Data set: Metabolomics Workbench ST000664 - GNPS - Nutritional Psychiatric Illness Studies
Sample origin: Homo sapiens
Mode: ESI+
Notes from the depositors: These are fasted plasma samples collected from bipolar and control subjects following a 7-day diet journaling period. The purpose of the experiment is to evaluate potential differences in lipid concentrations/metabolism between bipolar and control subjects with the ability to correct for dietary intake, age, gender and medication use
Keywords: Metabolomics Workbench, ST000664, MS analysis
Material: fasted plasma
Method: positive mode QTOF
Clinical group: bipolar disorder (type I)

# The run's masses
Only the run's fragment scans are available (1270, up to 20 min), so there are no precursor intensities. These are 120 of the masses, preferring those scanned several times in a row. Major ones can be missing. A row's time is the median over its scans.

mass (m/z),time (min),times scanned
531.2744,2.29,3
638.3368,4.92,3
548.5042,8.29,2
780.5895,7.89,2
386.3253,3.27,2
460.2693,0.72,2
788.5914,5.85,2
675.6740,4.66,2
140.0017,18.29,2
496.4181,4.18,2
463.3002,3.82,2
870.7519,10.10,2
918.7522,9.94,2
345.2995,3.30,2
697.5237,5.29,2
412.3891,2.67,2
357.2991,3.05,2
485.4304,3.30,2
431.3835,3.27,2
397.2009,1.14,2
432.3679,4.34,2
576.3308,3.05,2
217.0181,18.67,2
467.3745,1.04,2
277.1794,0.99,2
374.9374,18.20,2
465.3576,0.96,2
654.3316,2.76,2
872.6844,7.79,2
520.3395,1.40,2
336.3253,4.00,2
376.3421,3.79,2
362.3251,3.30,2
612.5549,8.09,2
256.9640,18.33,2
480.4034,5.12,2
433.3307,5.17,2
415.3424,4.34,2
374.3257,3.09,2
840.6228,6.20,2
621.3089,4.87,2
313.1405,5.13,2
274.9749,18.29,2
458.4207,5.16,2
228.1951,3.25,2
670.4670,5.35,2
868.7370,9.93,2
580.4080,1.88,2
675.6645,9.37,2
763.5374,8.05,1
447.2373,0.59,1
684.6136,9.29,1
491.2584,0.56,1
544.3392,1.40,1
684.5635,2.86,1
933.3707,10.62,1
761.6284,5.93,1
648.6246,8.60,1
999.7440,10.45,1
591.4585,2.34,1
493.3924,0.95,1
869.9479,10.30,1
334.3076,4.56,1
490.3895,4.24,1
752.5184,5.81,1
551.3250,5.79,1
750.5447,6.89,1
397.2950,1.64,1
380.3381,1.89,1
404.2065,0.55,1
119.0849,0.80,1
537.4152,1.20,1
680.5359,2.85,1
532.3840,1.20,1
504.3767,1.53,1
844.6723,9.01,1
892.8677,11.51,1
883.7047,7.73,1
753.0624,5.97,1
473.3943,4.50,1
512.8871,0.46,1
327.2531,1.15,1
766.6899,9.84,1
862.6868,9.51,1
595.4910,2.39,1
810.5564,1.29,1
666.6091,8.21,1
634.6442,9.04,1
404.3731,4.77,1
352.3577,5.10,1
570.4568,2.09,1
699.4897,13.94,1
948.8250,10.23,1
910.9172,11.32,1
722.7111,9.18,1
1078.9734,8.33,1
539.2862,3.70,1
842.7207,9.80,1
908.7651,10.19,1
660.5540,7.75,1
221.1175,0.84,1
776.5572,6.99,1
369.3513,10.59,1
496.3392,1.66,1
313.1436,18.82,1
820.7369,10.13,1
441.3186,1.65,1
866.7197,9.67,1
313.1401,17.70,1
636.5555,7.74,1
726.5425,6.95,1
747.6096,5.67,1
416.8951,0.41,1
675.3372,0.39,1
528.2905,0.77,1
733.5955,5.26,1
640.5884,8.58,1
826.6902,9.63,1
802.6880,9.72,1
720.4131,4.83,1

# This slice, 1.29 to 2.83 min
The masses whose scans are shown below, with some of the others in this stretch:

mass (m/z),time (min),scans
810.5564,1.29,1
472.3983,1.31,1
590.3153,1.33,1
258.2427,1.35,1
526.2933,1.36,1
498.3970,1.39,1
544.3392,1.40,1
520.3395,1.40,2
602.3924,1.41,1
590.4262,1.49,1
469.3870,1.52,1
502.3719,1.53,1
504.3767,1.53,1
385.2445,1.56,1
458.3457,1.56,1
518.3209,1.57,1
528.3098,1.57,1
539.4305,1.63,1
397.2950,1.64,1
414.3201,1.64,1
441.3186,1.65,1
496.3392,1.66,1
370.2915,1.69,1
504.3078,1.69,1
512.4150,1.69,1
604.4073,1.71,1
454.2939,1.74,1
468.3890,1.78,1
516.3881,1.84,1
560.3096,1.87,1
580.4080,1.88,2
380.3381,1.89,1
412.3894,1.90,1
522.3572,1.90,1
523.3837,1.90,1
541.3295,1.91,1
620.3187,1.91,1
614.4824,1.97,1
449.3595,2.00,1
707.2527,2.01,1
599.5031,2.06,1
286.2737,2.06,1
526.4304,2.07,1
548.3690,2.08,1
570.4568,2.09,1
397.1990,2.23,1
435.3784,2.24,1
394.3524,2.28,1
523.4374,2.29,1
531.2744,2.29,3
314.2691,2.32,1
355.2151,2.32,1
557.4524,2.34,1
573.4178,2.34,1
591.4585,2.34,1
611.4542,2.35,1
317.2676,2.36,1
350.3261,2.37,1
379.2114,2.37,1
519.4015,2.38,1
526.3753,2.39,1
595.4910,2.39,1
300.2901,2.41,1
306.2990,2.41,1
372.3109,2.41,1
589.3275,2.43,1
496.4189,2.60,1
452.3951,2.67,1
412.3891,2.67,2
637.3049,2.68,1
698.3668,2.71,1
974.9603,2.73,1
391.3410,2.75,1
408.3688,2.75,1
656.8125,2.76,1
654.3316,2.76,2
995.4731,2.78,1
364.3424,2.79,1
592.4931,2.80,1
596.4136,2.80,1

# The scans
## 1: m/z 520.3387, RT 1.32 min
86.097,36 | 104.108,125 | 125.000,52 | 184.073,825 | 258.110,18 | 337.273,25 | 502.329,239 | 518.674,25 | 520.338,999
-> Level 3: LPC 18:2 | C26H50NO7P | [M+H]+.
Assigned peaks: 520.338: C26H51NO7P+ precursor; 502.329: C26H49NO6P+ (H2O lost); 184.073: C5H15NO4P+; 125.000: C2H6O4P+; 104.108: C5H14NO+; 86.097: C5H12N+

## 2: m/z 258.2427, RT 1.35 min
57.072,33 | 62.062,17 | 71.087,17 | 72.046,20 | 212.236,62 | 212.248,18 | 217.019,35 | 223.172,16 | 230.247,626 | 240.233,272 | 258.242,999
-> Ion C15H32NO2+, likely [M+H]+ of C15H31NO2; structure open. Confidence 0.92.
Assigned peaks: 258.242: C15H32NO2+ precursor; 240.233: C15H30NO+ (H2O lost); 230.247: C14H32NO+ (CO lost); 212.236: C14H30N+ (CH2O2 lost)

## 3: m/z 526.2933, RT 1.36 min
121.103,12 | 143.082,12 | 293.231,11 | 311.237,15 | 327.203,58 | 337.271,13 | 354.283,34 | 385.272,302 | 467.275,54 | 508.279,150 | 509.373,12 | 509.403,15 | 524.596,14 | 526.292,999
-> LPE 22:6, C27H44NO7P, [M+H]+; lysophosphatidylethanolamine by its class-specific fragments.
Assigned peaks: 526.292: C27H45NO7P+ precursor; 311.237: C22H31O+

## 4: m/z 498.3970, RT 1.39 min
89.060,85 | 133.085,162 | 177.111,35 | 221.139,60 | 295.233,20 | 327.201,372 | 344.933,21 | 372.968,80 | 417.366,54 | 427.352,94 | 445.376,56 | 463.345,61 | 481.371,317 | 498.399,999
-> Ion C25H56NO8+, likely [M+NH4]+ of C25H52O8; structure open. Confidence 0.95. Likely class: Organooxygen compounds.
Assigned peaks: 498.399: C25H56NO8+ precursor; 481.371: C25H53O8+ (NH3 lost); 327.201: C14H31O8+; 221.139: C10H21O5+; 133.085: C6H13O3+; 89.060: C4H9O2+

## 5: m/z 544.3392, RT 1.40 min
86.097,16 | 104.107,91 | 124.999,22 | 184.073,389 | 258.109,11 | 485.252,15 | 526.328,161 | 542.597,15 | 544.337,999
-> [M+H]+ of LPC 20:4, C28H50NO7P (rule-based lipid annotation). Double-bond position and branching are not determined.
Assigned peaks: 544.337: C28H51NO7P+ precursor; 526.328: C28H49NO6P+ (H2O lost); 184.073: C5H15NO4P+; 124.999: C2H6O4P+; 104.107: C5H14NO+; 86.097: C5H12N+

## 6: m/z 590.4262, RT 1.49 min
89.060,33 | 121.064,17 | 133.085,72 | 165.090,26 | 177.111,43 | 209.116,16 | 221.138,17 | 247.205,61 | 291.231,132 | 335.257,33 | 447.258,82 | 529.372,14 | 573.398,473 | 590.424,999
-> Ion C31H60NO9+, likely [M+NH4]+ of C31H56O9; structure open. Confidence 0.95.
Candidates for C31H56O9 [M+NH4]+, with the chance of each: CCCCCCCCCc1ccc(OCCOCCOCCOCCOCCOCCOCCOCCO)cc1, p=0.43; CCCCCCC(C)(C)c1ccc(OCCOCCOCCOCCOCCOCCOCCOCCO)cc1, p=0.11; CCCCC(CCCC)c1ccc(OCCOCCOCCOCCOCCOCCOCCOCCO)cc1, p=0.04; CCC(C)CCC(CC)c1ccc(OCCOCCOCCOCCOCCOCCOCCOCCO)cc1, p=0.04; none of these, p=0.38
Assigned peaks: 590.424: C31H60NO9+ precursor; 573.398: C31H57O9+ (NH3 lost); 447.258: C22H39O9+; 291.231: C19H31O2+; 247.205: C17H27O+; 165.090: C10H13O2+

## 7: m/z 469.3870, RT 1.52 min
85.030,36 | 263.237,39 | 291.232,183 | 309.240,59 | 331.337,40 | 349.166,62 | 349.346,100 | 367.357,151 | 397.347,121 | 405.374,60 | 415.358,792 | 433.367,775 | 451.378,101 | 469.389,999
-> Ion C28H53O5+, likely [M+H]+ of C28H52O5; structure open. Confidence 0.87.
Assigned peaks: 469.389: C28H53O5+ precursor; 451.378: C28H51O4+ (H2O lost); 433.367: C28H49O3+ (2 H2O lost); 415.358: C28H47O2+ (3 H2O lost); 405.374: C27H49O2+ (CH2O2 + H2O lost); 397.347: C28H45O+; 367.357: C24H47O2+; 349.346: C24H45O+; 331.337: C24H43+; 263.237: C18H31O+; 85.030: C4H5O2+

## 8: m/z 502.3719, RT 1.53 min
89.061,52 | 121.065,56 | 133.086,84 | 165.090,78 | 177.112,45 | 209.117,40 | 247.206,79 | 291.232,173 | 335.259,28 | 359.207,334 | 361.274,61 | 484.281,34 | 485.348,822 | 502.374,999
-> Ion C27H52NO7+, likely [M+NH4]+ of C27H48O7; structure open. Confidence 0.90.
Candidates for C27H48O7 [M+NH4]+, with the chance of each: CCCCCCC(C)(C)c1ccc(OCCOCCOCCOCCOCCOCCO)cc1, p=0.13; CCCCCCCCCc1ccc(OCCOCCOCCOCCOCCOCCO)cc1, p=0.12; none of these, p=0.75
Assigned peaks: 502.374: C27H52NO7+ precursor; 485.348: C27H49O7+ (NH3 lost); 359.207: C18H31O7+; 247.206: C17H27O+; 209.117: C12H17O3+; 165.090: C10H13O2+; 121.065: C8H9O+

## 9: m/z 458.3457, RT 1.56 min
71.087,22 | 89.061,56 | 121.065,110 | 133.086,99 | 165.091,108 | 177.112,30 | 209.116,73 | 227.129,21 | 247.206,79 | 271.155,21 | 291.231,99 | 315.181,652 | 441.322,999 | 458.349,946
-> Ion C25H48NO6+, likely [M+NH4]+ of C25H44O6; structure open. Confidence 0.99.
Candidates for C25H44O6 [M+NH4]+, with the chance of each: CCCCCCC(C)(C)c1ccc(OCCOCCOCCOCCOCCO)cc1, p=0.50; CCCCCCCCCc1ccc(OCCOCCOCCOCCOCCO)cc1, p=0.06; CCC(C)CCC(CC)c1ccc(OCCOCCOCCOCCOCCO)cc1, p=0.04; CCCCCC(C)(CC)c1ccc(OCCOCCOCCOCCOCCO)cc1, p=0.04; none of these, p=0.36
Assigned peaks: 458.349: C25H48NO6+ precursor; 441.322: C25H45O6+ (NH3 lost); 315.181: C16H27O6+; 247.206: C17H27O+; 209.116: C12H17O3+; 165.091: C10H13O2+; 121.065: C8H9O+

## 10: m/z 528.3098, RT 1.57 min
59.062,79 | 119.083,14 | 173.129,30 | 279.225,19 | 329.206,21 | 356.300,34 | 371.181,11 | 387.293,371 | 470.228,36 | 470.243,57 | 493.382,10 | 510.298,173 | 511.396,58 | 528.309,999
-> Level 3: LPE 22:5 | C27H46NO7P | [M+H]+.
Assigned peaks: 528.309: C27H47NO7P+ precursor; 510.298: C27H45NO6P+ (H2O lost); 470.243: C24H39O7P+•; 470.228: C23H37NO7P+ (C4H10 lost); 387.293: C25H39O3+

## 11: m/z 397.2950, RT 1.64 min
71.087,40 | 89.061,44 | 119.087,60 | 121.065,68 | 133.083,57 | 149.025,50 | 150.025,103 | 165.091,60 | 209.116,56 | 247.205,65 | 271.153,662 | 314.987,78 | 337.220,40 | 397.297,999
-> Composition C23H41O5+; not identified further. Another ion of the same compound would help confirm this. Confidence 0.96.
Assigned peaks: 397.297: C23H41O5+ precursor; 271.153: C14H23O5+; 247.205: C17H27O+; 209.116: C12H17O3+; 165.091: C10H13O2+; 121.065: C8H9O+; 71.087: C5H11+

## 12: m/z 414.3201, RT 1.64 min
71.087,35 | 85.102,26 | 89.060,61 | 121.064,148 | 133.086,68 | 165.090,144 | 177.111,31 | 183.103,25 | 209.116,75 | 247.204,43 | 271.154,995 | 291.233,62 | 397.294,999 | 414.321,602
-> Composition C23H44NO5+; not identified further. Confidence 1.00.
Assigned peaks: 414.321: C23H44NO5+ precursor; 397.294: C23H41O5+ (NH3 lost); 271.154: C14H23O5+; 209.116: C12H17O3+; 165.090: C10H13O2+; 121.064: C8H9O+

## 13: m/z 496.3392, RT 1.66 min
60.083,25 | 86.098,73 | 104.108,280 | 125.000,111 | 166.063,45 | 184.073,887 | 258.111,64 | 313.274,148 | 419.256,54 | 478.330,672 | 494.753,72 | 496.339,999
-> Level 3: LPC 16:0 | C24H50NO7P | [M+H]+. The spectrum gives chain length, not branching or attachment site.
Assigned peaks: 496.339: C24H51NO7P+ precursor; 478.330: C24H49NO6P+ (H2O lost); 419.256: C21H40O6P+; 313.274: C19H37O3+; 184.073: C5H15NO4P+; 166.063: C5H13NO3P+; 125.000: C2H6O4P+; 104.108: C5H14NO+; 86.098: C5H12N+

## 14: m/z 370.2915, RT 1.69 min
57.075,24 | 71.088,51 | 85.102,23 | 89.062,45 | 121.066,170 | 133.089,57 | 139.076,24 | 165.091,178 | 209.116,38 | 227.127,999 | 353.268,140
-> Ion C21H40NO4+, likely [M+NH4]+ of C21H36O4; structure open. Confidence 0.95.
Candidates for C21H36O4 [M+NH4]+, with the chance of each: CCCCCCC(C)(C)c1ccc(OCCOCCOCCO)cc1, p=0.29; none of these, p=0.71
Assigned peaks: 353.268: C21H37O4+ (NH3 lost); 227.127: C12H19O4+; 165.091: C10H13O2+; 121.066: C8H9O+

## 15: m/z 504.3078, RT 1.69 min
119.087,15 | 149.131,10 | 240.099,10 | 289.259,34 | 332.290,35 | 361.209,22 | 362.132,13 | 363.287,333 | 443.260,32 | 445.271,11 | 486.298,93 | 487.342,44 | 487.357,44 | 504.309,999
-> lysophosphatidylethanolamine; LPE 20:3; C25H46NO7P; [M+H]+. The chain is known only by its carbons and double bonds.
Assigned peaks: 504.309: C25H47NO7P+ precursor; 486.298: C25H45NO6P+ (H2O lost); 363.287: C23H39O3+

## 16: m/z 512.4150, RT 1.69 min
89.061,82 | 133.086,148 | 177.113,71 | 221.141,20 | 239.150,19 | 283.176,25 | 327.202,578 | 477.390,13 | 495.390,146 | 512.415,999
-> Ion C26H58NO8+, likely [M+NH4]+ of C26H54O8; structure open. Confidence 0.97.
Candidates for C26H54O8 [M+NH4]+, with the chance of each: Dodecylheptaglycol, CCCCCCCCCCCCOCCOCCOCCOCCOCCOCCOCCO, p=0.18; CCCCCCCCCCC(C)OCCOCCOCCOCCOCCOCCOCCO (in silico), p=0.07; CCCCCCCC(CCCC)OCCOCCOCCOCCOCCOCCOCCO, p=0.06; none of these, p=0.69
Assigned peaks: 512.415: C26H58NO8+ precursor; 495.390: C26H55O8+ (NH3 lost); 327.202: C14H31O8+; 283.176: C12H27O7+; 177.113: C8H17O4+; 133.086: C6H13O3+

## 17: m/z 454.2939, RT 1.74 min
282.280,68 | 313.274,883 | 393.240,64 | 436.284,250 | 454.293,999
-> Level 3: LPE 16:0 | C21H44NO7P | [M+H]+.
Assigned peaks: 454.293: C21H45NO7P+ precursor; 436.284: C21H43NO6P+ (H2O lost); 393.240: C19H38O6P+ (C2H7NO lost); 313.274: C19H37O3+; 282.280: C18H36NO+

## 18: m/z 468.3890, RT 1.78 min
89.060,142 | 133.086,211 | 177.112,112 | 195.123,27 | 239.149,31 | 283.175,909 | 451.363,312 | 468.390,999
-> Ion C24H54NO7+, likely [M+NH4]+ of C24H50O7; structure open. Confidence 0.98.
Candidates for C24H50O7 [M+NH4]+, with the chance of each: Hexaethylene glycol monododecyl ether, CCCCCCCCCCCCOCCOCCOCCOCCOCCOCCO, p=0.45; CCCCCCCCCCC(C)OCCOCCOCCOCCOCCOCCO (in silico), p=0.04; CCCCCCCC(CCCC)OCCOCCOCCOCCOCCOCCO, p=0.03; none of these, p=0.48
Assigned peaks: 468.390: C24H54NO7+ precursor; 451.363: C24H51O7+ (NH3 lost); 283.175: C12H27O7+

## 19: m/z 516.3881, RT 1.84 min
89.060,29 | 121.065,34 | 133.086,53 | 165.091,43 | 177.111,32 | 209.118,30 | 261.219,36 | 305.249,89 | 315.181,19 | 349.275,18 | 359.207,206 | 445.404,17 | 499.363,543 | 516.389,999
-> Ion C28H54NO7+, likely [M+NH4]+ of C28H50O7; structure open. Confidence 0.95.
Candidates for C28H50O7 [M+NH4]+, with the chance of each: CCCCCCCCCCc1ccc(OCCOCCOCCOCCOCCOCCO)cc1, p=0.08; CCCCCCCC(C)(C)c1ccc(OCCOCCOCCOCCOCCOCCO)cc1 (in silico), p=0.03; none of these, p=0.89
Assigned peaks: 516.389: C28H54NO7+ precursor; 499.363: C28H51O7+ (NH3 lost); 359.207: C18H31O7+; 209.118: C12H17O3+; 165.091: C10H13O2+; 121.065: C8H9O+

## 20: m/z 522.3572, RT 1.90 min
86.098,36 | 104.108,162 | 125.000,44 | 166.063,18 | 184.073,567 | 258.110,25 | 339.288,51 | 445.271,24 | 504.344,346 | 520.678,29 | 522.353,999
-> lysophosphatidylcholine; LPC 18:1; C26H52NO7P; [M+H]+. Double-bond position and branching are not determined.
Assigned peaks: 522.353: C26H53NO7P+ precursor; 504.344: C26H51NO6P+ (H2O lost); 445.271: C23H42O6P+; 339.288: C21H39O3+; 258.110: C8H21NO6P+; 184.073: C5H15NO4P+; 125.000: C2H6O4P+; 104.108: C5H14NO+; 86.098: C5H12N+

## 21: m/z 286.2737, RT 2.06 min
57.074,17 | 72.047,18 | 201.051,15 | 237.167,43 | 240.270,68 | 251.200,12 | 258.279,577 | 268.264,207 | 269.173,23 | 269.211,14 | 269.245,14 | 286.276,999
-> Ion C17H36NO2+, likely [M+H]+ of C17H35NO2; structure open. Confidence 0.93.
Assigned peaks: 286.276: C17H36NO2+ precursor; 268.264: C17H34NO+ (H2O lost); 258.279: C16H36NO+ (CO lost); 240.270: C16H34N+ (CH2O2 lost)

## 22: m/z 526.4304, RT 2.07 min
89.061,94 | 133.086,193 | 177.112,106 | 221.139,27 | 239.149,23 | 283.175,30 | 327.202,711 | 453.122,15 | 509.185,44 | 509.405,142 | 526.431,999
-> Ion C27H60NO8+, likely [M+NH4]+ of C27H56O8; structure open. Confidence 0.92.
Assigned peaks: 526.431: C27H60NO8+ precursor; 509.405: C27H57O8+ (NH3 lost); 327.202: C14H31O8+; 283.175: C12H27O7+

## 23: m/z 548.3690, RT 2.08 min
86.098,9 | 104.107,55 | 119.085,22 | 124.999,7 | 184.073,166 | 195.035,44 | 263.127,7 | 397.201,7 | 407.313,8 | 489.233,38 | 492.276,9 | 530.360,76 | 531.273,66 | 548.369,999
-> lysophosphatidylcholine; LPC 20:2; C28H54NO7P; [M+H]+. The chain is known only by its carbons and double bonds.
Assigned peaks: 548.369: C28H55NO7P+ precursor; 530.360: C28H53NO6P+ (H2O lost); 407.313: C25H43O4+; 184.073: C5H15NO4P+; 124.999: C2H6O4P+; 119.085: C9H11+; 104.107: C5H14NO+; 86.098: C5H12N+

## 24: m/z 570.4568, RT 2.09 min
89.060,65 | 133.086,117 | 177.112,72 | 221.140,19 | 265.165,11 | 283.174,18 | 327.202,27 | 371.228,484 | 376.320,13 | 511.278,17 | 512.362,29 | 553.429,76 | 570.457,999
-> Ion C29H64NO9+, likely [M+NH4]+ of C29H60O9; structure open. Confidence 0.96.
Candidates for C29H60O9 [M+NH4]+, with the chance of each: CCCCCCCCCCCC(C)OCCOCCOCCOCCOCCOCCOCCOCCO, p=0.23; CCCCCCCCCCCCCOCCOCCOCCOCCOCCOCCOCCOCCO, p=0.06; CCCCCCC(CCCCCC)OCCOCCOCCOCCOCCOCCOCCOCCO (in silico), p=0.03; none of these, p=0.68
Assigned peaks: 570.457: C29H64NO9+ precursor; 553.429: C29H61O9+ (NH3 lost); 371.228: C16H35O9+; 327.202: C14H31O8+; 177.112: C8H17O4+; 133.086: C6H13O3+; 89.060: C4H9O2+

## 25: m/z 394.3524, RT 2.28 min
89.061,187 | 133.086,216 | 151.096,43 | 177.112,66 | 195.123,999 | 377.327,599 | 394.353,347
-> Ion C21H48NO5+, likely [M+NH4]+ of C21H44O5; structure open. Confidence 0.95.
Candidates for C21H44O5 [M+NH4]+, with the chance of each: 2-[2-[2-(2-tridecoxyethoxy)ethoxy]ethoxy]ethanol, CCCCCCCCCCCCCOCCOCCOCCOCCO, p=0.26; 2-[2-[2-[2-(11-methyldodecoxy)ethoxy]ethoxy]ethoxy]ethanol, CC(C)CCCCCCCCCCOCCOCCOCCOCCO, p=0.03; none of these, p=0.71
Assigned peaks: 394.353: C21H48NO5+ precursor; 377.327: C21H45O5+ (NH3 lost); 195.123: C8H19O5+; 151.096: C6H15O4+

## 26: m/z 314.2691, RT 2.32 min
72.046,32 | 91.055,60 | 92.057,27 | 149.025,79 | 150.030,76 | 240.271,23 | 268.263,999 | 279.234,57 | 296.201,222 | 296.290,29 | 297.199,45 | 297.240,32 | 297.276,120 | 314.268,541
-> Ion C18H36NO3+, likely [M+H]+ of C18H35NO3; structure open. Confidence 0.83.
Assigned peaks: 314.268: C18H36NO3+ precursor; 279.234: C18H31O2+ (H2O + NH3 lost); 268.263: C17H34NO+ (CH2O2 lost); 91.055: C7H7+

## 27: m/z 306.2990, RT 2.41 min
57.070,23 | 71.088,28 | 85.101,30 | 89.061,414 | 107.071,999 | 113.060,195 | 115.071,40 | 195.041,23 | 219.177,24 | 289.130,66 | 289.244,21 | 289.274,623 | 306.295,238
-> Ion C17H40NO3+, likely [M+NH4]+ of C17H36O3; structure open. Confidence 0.95.
Candidates for C17H36O3 [M+NH4]+, with the chance of each: 2-(2-tridecoxyethoxy)ethanol, CCCCCCCCCCCCCOCCOCCO, p=0.44; 2-[2-(11-methyldodecoxy)ethoxy]ethanol, CC(C)CCCCCCCCCCOCCOCCO, p=0.03; none of these, p=0.53
Assigned peaks: 289.274: C17H37O3+ (NH3 lost); 107.071: C4H11O3+

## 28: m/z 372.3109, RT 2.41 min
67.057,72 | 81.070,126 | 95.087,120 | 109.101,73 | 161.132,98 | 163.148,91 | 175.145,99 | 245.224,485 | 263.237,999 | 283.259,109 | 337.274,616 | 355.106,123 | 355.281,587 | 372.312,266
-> Lipid MG 18:2 (C21H38O4, [M+NH4]+); chains and positions are not fixed. Confidence 0.96.
Assigned peaks: 372.312: C21H42NO4+ precursor; 337.274: C21H37O3+ (H2O + NH3 lost); 263.237: C18H31O+; 163.148: C12H19+; 161.132: C12H17+; 109.101: C8H13+; 95.087: C7H11+; 81.070: C6H9+

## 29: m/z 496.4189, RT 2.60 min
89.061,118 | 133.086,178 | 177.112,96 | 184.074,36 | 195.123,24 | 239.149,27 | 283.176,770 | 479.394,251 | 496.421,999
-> Ion C26H58NO7+, likely [M+NH4]+ of C26H54O7; structure open. Confidence 0.99.
Assigned peaks: 496.421: C26H58NO7+ precursor; 479.394: C26H55O7+ (NH3 lost); 283.176: C12H27O7+

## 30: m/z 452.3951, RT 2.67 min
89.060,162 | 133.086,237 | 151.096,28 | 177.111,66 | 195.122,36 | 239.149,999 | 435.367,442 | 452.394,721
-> Ion C24H54NO6+, likely [M+NH4]+ of C24H50O6; structure open. Confidence 0.98.
Candidates for C24H50O6 [M+NH4]+, with the chance of each: CCCCCCCCCCCCCCOCCOCCOCCOCCOCCO, p=0.43; CCCCCCCCCCCCC(C)OCCOCCOCCOCCOCCO (in silico), p=0.05; none of these, p=0.52
Assigned peaks: 452.394: C24H54NO6+ precursor; 435.367: C24H51O6+ (NH3 lost); 239.149: C10H23O6+

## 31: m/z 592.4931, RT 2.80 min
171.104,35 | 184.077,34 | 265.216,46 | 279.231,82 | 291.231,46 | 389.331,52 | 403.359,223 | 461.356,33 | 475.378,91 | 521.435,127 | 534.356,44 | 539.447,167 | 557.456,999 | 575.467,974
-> Ion C36H66NO5+, likely [M+NH4]+ of C36H62O5; structure open. Confidence 0.91.
Assigned peaks: 575.467: C36H63O5+ (NH3 lost); 557.456: C36H61O4+ (H2O + NH3 lost); 539.447: C36H59O3+ (2 H2O + NH3 lost); 521.435: C36H57O2+; 475.378: C30H51O4+; 403.359: C27H47O2+; 291.231: C19H31O2+; 279.231: C18H31O2+; 265.216: C17H29O2+

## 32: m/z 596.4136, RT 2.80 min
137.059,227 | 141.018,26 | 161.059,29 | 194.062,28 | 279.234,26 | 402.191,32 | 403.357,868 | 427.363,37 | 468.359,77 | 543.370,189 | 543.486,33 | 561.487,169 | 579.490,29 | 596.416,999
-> Ion C33H58NO8+, likely [M+NH4]+ of C33H54O8; structure open. Confidence 0.98.
Assigned peaks: 596.416: C33H58NO8+ precursor; 543.370: C33H51O6+ (2 H2O + NH3 lost); 403.357: C27H47O2+; 137.059: C8H9O2+

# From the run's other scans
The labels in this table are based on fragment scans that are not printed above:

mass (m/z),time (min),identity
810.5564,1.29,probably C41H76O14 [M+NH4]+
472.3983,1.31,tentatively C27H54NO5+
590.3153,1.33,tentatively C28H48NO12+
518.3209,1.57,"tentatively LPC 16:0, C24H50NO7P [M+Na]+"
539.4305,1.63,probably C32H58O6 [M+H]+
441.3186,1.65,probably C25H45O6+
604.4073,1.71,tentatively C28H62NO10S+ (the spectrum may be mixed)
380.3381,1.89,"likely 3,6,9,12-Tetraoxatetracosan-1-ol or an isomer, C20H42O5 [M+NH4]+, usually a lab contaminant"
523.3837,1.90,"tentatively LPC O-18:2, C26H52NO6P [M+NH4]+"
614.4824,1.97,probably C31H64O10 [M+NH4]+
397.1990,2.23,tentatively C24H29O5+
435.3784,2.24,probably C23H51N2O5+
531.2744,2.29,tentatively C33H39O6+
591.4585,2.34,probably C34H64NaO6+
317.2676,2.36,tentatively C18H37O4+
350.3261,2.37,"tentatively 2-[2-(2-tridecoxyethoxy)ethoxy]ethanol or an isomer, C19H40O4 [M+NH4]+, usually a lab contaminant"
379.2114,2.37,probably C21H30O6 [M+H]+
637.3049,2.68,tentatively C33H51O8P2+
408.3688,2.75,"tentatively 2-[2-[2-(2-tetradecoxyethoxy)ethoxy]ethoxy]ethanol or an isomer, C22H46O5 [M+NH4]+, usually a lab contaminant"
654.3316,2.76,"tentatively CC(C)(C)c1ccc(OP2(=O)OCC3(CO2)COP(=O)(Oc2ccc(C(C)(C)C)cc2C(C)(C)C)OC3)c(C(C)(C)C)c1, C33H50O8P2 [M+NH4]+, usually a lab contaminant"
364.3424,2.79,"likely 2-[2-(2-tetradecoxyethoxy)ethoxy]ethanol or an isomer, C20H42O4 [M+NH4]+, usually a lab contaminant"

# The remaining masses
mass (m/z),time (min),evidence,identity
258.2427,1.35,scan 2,probably C15H31NO2 [M+H]+
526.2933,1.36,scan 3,"LPE 22:6, C27H44NO7P [M+H]+"
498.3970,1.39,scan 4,probably C25H52O8 [M+NH4]+
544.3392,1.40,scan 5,"LPC 20:4, C28H50NO7P [M+H]+"
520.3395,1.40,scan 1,"LPC 18:2, C26H50NO7P [M+H]+"
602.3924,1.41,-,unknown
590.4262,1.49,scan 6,"probably C31H56O9 [M+NH4]+, in a PEG-type series, so probably a contaminant"
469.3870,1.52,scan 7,probably C28H52O5 [M+H]+
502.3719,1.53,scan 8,"probably C27H48O7 [M+NH4]+, in a PEG-type series, so probably a contaminant"
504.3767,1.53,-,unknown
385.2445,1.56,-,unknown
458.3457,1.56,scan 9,"probably C25H44O6 [M+NH4]+, in a PEG-type series, so probably a contaminant"
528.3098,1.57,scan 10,"LPE 22:5, C27H46NO7P [M+H]+"
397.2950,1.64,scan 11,probably C23H41O5+
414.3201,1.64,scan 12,"C23H44NO5+, in a PEG-type series, so probably a contaminant"
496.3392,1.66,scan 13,"LPC 16:0, C24H50NO7P [M+H]+"
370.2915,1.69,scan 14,"probably C21H36O4 [M+NH4]+, in a PEG-type series, so probably a contaminant"
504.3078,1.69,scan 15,"LPE 20:3, C25H46NO7P [M+H]+"
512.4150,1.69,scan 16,probably C26H54O8 [M+NH4]+
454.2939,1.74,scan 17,"LPE 16:0, C21H44NO7P [M+H]+"
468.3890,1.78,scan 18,probably C24H50O7 [M+NH4]+
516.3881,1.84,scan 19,probably C28H50O7 [M+NH4]+
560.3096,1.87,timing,probably [M+K]+ of the molecule that gives 522.3572 (LPC 18:1)
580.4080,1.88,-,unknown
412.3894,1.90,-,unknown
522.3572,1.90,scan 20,"LPC 18:1, C26H52NO7P [M+H]+"
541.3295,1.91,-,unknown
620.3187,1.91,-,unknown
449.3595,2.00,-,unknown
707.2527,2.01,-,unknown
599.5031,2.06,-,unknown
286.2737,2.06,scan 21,probably C17H35NO2 [M+H]+
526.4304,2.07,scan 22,probably C27H56O8 [M+NH4]+
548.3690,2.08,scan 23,"LPC 20:2, C28H54NO7P [M+H]+"
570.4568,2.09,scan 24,probably C29H60O9 [M+NH4]+
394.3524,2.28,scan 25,probably C21H44O5 [M+NH4]+
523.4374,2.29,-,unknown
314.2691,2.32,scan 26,probably C18H35NO3 [M+H]+
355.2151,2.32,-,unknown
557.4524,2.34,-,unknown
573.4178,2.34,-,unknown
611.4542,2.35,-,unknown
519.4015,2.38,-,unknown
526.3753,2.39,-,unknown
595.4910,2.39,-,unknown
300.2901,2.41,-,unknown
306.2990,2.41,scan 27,probably C17H36O3 [M+NH4]+
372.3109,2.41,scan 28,"MG 18:2, C21H38O4 [M+NH4]+"
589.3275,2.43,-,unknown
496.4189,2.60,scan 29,"probably C26H54O7 [M+NH4]+, in a PEG-type series, so probably a contaminant"
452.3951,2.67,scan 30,"probably C24H50O6 [M+NH4]+, in a PEG-type series, so probably a contaminant"
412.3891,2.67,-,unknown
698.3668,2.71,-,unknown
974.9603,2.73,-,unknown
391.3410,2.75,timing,"probably [M+H]+ of the molecule that gives 408.3688 (C22H46O5), usually a lab contaminant"
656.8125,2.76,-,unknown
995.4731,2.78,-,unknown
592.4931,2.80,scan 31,probably C36H62O5 [M+NH4]+
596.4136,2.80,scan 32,probably C33H54O8 [M+NH4]+

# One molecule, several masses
- At 1.90 min, 2 masses probably come from one molecule, LPC 18:1 (C26H52NO7P): 522.3572 [M+H]+ and 560.3096 [M+K]+.
- At 2.75 min, 2 masses probably come from one molecule, tentatively 2-[2-[2-(2-tetradecoxyethoxy)ethoxy]ethoxy]ethanol or an isomer (C22H46O5), usually a lab contaminant: 408.3688 [M+NH4]+ and 391.3410 [M+H]+.